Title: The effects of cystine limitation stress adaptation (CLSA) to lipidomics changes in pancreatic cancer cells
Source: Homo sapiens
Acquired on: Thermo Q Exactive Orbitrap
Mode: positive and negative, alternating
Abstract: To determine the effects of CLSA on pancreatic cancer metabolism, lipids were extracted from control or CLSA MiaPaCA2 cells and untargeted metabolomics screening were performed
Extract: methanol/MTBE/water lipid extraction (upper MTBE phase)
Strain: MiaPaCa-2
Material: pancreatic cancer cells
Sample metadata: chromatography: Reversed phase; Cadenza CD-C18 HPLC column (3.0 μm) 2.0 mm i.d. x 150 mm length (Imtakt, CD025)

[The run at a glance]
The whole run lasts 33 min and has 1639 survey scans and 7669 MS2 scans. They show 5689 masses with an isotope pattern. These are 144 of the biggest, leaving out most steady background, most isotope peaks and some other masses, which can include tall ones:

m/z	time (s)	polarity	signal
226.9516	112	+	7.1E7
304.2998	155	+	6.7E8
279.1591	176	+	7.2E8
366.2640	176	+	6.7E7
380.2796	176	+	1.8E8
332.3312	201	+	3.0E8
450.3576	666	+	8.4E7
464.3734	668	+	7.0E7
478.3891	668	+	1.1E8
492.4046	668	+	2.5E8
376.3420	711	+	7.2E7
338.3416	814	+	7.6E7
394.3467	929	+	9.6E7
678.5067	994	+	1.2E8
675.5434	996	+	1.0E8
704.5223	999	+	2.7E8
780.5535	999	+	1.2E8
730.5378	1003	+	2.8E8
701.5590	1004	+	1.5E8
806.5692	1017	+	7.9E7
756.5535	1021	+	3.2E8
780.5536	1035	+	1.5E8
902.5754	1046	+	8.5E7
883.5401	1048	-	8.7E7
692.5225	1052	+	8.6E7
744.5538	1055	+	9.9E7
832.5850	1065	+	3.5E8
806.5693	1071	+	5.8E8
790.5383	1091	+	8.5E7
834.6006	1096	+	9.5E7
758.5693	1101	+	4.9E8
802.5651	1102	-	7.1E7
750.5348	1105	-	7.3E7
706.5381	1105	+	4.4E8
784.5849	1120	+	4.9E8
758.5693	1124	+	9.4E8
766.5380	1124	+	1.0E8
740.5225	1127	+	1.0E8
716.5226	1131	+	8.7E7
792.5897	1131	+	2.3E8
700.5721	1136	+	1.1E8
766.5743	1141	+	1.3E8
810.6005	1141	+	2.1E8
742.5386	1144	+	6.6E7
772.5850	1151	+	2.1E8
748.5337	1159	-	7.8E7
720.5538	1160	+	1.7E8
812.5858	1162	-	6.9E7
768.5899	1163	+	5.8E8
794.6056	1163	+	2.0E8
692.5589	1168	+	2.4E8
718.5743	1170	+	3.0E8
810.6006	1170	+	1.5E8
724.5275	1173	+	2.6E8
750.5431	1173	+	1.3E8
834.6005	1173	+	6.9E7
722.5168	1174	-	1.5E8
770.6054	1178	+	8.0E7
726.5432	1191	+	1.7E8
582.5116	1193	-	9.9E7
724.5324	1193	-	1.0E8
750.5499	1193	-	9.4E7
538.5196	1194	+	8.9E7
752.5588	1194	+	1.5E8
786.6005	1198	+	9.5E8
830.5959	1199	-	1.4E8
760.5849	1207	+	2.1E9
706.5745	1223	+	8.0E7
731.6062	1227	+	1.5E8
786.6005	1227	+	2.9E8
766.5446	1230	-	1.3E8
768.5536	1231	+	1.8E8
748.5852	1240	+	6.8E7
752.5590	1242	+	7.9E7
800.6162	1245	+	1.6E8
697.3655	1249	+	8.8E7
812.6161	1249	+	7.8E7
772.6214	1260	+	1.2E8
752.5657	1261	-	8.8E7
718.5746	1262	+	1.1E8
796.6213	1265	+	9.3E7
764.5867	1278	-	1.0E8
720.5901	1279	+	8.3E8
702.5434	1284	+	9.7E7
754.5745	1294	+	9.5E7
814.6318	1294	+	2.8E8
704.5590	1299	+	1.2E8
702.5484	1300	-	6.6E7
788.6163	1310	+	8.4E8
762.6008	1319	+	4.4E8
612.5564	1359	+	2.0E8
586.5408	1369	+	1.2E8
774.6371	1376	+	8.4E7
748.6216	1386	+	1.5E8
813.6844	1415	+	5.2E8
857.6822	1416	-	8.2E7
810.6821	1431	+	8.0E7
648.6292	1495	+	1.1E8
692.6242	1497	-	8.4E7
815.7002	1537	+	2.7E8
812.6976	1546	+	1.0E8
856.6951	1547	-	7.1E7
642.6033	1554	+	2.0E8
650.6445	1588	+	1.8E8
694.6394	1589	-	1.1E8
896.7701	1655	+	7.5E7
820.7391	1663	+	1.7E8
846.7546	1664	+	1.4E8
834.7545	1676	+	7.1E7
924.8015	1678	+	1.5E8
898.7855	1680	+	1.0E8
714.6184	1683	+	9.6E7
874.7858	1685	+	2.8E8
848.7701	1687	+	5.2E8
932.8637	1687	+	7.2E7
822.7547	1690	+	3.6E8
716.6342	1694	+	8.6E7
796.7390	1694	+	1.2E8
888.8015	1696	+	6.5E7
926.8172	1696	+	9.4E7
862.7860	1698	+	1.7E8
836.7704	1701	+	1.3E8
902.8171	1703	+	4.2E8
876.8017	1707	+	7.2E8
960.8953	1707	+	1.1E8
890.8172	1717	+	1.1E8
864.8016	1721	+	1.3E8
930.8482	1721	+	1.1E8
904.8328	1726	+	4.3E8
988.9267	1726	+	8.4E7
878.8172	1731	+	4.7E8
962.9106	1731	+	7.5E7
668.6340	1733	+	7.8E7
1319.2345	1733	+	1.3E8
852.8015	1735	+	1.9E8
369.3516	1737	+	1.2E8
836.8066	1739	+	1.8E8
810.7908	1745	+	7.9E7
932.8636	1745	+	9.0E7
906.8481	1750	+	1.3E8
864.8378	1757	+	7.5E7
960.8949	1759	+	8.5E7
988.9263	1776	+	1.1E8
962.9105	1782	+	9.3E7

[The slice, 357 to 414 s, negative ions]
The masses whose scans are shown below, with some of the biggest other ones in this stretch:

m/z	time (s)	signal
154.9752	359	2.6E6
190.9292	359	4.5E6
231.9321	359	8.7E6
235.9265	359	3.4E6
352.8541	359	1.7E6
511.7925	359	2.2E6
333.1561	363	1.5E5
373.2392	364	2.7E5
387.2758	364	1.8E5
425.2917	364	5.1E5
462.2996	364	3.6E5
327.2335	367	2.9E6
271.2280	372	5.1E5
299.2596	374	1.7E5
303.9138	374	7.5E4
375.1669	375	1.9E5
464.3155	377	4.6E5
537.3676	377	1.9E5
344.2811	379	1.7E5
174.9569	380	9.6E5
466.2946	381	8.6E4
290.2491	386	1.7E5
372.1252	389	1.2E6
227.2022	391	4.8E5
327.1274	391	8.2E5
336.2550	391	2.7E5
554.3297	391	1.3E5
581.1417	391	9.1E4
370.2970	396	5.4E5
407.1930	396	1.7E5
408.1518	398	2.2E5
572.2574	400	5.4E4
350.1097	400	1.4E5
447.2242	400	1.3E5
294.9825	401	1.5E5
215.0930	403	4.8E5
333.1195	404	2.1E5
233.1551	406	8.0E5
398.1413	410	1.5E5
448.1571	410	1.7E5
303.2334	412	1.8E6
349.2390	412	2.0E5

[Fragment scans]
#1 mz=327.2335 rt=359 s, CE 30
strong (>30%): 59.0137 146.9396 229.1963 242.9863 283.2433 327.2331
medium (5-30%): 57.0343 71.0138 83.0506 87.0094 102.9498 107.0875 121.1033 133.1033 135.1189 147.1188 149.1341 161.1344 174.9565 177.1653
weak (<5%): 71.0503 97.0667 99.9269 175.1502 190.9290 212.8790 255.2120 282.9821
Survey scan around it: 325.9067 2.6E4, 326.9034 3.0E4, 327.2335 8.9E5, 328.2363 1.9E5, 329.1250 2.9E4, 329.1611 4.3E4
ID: A weak lead: FA 22:6, C22H32O2, [M-H]-.
Peaks:
327.2331 C22H31O2- (precursor)
283.2433 C21H31- loss of CO2
255.2120 C19H27- loss of C3H4O2
229.1963 C17H25- loss of C5H6O2
177.1653 C13H21- loss of C9H10O2
175.1502 C13H19- loss of C9H12O2
161.1344 C12H17- loss of C10H14O2
149.1341 C11H17- loss of C11H14O2
147.1188 C11H15- loss of C11H16O2
135.1189 C10H15- loss of C12H16O2
133.1033 C10H13- loss of C12H18O2
121.1033 C9H13-
107.0875 C8H11-
97.0667 C6H9O-
83.0506 C5H7O-
71.0503 C4H7O-
71.0138 C3H3O2-
59.0137 C2H3O2-
57.0343 C3H5O-

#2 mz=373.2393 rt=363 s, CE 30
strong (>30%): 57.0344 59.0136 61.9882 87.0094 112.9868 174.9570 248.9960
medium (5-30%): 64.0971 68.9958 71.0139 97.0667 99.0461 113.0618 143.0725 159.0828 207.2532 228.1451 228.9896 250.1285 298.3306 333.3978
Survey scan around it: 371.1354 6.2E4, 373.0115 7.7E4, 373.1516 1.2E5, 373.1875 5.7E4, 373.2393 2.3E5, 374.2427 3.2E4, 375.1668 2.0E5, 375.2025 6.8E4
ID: Ion formula probably C23H33O4-. This scan alone may not settle the call. The spectrum may be mixed.

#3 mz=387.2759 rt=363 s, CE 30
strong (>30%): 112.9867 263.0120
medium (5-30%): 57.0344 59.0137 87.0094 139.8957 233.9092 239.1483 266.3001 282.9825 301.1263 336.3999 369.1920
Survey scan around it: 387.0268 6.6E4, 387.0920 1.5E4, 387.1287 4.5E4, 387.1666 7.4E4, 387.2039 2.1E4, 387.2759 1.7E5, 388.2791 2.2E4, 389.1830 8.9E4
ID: Low-mass fragments fit 87.0094 C3H3O3-, 59.0137 C2H3O2-, 57.0344 C3H5O-. The spectrum may be mixed.

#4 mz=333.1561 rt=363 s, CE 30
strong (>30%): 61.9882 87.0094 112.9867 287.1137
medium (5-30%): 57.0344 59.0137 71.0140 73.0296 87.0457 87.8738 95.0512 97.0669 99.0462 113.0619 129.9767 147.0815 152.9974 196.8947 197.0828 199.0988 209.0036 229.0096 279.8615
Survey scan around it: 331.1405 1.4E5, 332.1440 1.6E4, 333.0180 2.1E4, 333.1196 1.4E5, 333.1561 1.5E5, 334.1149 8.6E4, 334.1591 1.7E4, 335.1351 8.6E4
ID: Ion formula probably C15H25O8-. This spectrum alone may not be enough to confirm it. The spectrum may be mixed.

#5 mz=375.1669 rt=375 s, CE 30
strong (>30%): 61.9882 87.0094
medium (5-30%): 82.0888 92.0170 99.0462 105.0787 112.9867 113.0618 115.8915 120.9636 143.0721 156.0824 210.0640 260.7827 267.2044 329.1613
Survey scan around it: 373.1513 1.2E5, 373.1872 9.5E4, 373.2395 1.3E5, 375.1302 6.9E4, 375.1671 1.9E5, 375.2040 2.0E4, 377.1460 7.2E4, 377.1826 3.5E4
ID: Candidate ion formulas, none certain: C18H23N4O5- 0.26. Neutral losses: CH2O2 to 329.1613. Low-mass fragments fit 156.0824 C11H10N-, 143.0721 C7H11O3-, 87.0094 C3H3O3-.

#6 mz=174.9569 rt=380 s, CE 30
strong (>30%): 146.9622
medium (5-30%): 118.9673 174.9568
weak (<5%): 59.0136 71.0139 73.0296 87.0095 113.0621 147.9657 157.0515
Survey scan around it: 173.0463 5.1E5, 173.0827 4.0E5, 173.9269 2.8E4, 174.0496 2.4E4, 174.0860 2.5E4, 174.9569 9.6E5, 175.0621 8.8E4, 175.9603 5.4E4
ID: Reads as inorganic or metal-containing ion.

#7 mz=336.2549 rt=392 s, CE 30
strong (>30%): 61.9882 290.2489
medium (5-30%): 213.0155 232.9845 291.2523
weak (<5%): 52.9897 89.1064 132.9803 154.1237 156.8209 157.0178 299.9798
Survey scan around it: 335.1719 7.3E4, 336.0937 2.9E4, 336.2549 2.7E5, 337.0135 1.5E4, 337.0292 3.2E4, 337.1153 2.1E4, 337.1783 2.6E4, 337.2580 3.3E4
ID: Candidate ion formulas, none certain: C20H34NO3- 0.93. Neutral losses: CH2O2 to 290.2489.

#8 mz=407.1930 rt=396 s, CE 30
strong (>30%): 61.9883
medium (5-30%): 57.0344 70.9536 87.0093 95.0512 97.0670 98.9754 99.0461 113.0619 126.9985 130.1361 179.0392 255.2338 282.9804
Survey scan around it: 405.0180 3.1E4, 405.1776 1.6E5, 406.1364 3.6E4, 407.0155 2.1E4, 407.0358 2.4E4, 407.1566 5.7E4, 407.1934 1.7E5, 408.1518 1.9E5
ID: Low-mass fragments fit 87.0093 C3H3O3-, 57.0344 C3H5O-.

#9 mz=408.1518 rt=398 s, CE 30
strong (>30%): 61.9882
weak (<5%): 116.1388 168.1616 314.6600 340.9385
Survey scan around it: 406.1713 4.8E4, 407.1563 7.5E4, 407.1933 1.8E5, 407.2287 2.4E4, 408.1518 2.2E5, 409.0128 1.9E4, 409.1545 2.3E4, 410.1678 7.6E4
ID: Candidate ion formulas, none certain: C16H26NO11- 0.84.

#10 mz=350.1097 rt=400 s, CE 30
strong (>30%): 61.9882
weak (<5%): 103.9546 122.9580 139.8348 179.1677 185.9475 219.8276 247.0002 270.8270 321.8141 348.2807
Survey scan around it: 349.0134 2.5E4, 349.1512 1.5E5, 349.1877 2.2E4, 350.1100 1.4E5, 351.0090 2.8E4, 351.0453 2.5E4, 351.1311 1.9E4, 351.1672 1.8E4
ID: Candidate ion formulas, none certain: C14H24NO5S2- 0.50; C13H20NO10- 0.30.

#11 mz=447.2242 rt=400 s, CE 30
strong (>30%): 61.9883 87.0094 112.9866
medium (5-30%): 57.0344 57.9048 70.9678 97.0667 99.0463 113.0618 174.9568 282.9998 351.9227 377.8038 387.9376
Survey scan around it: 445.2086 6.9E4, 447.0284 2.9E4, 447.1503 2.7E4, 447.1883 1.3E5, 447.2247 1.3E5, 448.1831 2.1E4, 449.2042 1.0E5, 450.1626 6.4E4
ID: Low-mass fragments fit 97.0667 C6H9O-, 87.0094 C3H3O3-, 57.0344 C3H5O-. The spectrum may be mixed.

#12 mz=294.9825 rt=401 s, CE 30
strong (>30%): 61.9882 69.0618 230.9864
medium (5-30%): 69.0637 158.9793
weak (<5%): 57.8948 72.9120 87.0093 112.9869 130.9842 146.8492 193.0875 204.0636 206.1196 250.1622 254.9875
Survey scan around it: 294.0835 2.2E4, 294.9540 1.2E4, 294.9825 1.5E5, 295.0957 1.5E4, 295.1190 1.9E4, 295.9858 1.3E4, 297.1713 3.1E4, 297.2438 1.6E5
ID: Reads as inorganic or metal-containing ion.

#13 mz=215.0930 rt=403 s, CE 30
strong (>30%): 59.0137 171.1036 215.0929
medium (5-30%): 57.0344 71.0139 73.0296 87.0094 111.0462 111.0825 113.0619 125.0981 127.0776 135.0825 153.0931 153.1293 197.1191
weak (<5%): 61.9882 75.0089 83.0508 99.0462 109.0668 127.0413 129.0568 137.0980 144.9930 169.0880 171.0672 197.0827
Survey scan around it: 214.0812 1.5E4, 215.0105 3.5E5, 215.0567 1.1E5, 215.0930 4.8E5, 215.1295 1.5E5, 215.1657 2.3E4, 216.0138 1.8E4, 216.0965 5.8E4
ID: Ion formula probably C10H15O5-. The spectrum may be mixed.
Peaks:
215.0929 C10H15O5- (precursor)
197.0827 C10H13O4- loss of H2O
171.1036 C9H15O3- loss of CO2
171.0672 C8H11O4- loss of C2H4O
169.0880 C9H13O3- loss of CH2O2
153.0931 C9H13O2- loss of CH2O3
137.0980 C9H13O- loss of CH2O4
135.0825 C9H11O- loss of CH4O4
129.0568 C6H9O3- loss of C4H6O2
127.0776 C7H11O2- loss of C3H4O3
125.0981 C8H13O- loss of C2H2O4
113.0619 C6H9O2- loss of C4H6O3
111.0825 C7H11O- loss of C3H4O4
111.0462 C6H7O2- loss of C4H8O3
109.0668 C7H9O- loss of C3H6O4
87.0094 C3H3O3- loss of C7H12O2
83.0508 C5H7O- loss of C5H8O4
75.0089 C2H3O3- loss of C8H12O2
73.0296 C3H5O2- loss of C7H10O3
71.0139 C3H3O2- loss of C7H12O3
59.0137 C2H3O2- loss of C8H12O3
57.0344 C3H5O- loss of C7H10O4

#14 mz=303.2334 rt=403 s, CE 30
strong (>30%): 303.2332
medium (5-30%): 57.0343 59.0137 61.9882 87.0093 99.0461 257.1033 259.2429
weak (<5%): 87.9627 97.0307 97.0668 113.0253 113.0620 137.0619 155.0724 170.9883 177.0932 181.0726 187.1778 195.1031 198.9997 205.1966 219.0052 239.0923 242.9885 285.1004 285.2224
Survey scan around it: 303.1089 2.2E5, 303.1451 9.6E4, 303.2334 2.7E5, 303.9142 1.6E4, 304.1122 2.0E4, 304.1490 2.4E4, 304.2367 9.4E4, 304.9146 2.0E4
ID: Ion formula probably C20H31O2-. This ion alone may not settle the call. The spectrum may be mixed.
Peaks:
303.2332 C20H31O2- (precursor)
285.2224 C20H29O- loss of H2O
259.2429 C19H31- loss of CO2
205.1966 C15H25- loss of C5H6O2
177.0932 C11H13O2- loss of C9H18
137.0619 C8H9O2- loss of C12H22
99.0461 C5H7O2-
97.0668 C6H9O-
59.0137 C2H3O2-
57.0343 C3H5O-

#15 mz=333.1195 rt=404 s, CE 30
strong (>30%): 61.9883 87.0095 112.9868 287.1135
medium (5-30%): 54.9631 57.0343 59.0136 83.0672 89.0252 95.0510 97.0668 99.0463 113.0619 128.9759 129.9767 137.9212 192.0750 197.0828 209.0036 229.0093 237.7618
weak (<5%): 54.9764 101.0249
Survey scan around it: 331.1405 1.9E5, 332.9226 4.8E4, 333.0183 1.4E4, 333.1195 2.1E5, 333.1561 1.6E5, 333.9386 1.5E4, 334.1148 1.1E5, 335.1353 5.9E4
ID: Ion formula probably C14H21O9-. This ion alone may not settle the call. The spectrum may be mixed.

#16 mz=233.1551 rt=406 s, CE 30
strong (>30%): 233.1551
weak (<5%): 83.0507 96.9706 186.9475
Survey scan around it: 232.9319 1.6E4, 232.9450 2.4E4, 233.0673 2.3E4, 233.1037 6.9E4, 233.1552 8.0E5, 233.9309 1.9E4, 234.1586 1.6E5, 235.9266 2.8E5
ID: Ion formula probably C15H21O2-.

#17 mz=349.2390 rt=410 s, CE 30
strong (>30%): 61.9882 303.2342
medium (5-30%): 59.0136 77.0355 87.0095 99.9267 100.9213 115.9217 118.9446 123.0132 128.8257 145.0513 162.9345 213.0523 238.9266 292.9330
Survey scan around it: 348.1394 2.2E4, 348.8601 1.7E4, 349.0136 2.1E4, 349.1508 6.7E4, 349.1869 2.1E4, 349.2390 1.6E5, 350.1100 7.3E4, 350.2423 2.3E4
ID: The ion is C21H33O4-. Some main peaks are unassigned, so the spectrum may be mixed.

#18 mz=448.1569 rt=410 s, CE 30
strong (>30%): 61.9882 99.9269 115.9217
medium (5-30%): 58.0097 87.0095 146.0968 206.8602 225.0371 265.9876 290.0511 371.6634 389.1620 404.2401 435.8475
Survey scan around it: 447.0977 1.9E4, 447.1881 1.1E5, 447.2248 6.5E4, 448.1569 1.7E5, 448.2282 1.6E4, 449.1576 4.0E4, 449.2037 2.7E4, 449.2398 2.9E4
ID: Low-mass fragments fit 146.0968 C10H12N-, 87.0095 C3H3O3-.

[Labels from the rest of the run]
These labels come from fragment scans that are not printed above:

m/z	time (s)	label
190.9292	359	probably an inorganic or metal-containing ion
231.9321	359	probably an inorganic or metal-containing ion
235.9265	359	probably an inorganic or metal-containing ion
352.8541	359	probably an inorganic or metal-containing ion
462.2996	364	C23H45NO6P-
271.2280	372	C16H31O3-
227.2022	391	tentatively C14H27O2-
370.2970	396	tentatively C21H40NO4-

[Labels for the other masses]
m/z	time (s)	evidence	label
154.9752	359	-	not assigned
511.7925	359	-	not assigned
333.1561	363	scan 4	tentatively C15H25O8- (the spectrum may be mixed)
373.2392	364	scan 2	tentatively C23H33O4- (the spectrum may be mixed)
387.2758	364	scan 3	not assigned
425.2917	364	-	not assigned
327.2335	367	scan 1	tentatively FA 22:6, C22H32O2 [M-H]-
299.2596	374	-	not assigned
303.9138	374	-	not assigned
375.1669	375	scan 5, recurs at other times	not assigned (perhaps background, or a peak's tail)
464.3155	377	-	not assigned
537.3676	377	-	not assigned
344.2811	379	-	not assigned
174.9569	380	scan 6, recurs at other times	probably an inorganic or metal-containing ion (perhaps background, or a peak's tail)
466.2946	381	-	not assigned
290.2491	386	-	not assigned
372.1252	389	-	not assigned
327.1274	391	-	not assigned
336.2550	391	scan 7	not assigned
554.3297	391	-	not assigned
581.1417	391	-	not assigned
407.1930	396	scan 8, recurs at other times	not assigned (perhaps background, or a peak's tail)
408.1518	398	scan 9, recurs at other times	not assigned (perhaps background, or a peak's tail)
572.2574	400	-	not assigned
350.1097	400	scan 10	not assigned
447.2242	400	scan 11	not assigned
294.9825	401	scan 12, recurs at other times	probably an inorganic or metal-containing ion (perhaps background, or a peak's tail)
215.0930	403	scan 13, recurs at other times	tentatively C10H15O5- (the spectrum may be mixed) (perhaps background, or a peak's tail)
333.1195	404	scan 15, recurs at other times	tentatively C14H21O9- (the spectrum may be mixed) (perhaps background, or a peak's tail)
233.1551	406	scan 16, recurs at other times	tentatively C15H21O2- (perhaps background, or a peak's tail)
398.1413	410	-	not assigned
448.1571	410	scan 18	not assigned
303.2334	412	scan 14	tentatively C20H31O2- (the spectrum may be mixed)
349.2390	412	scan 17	probably C21H33O4- (the spectrum may be mixed)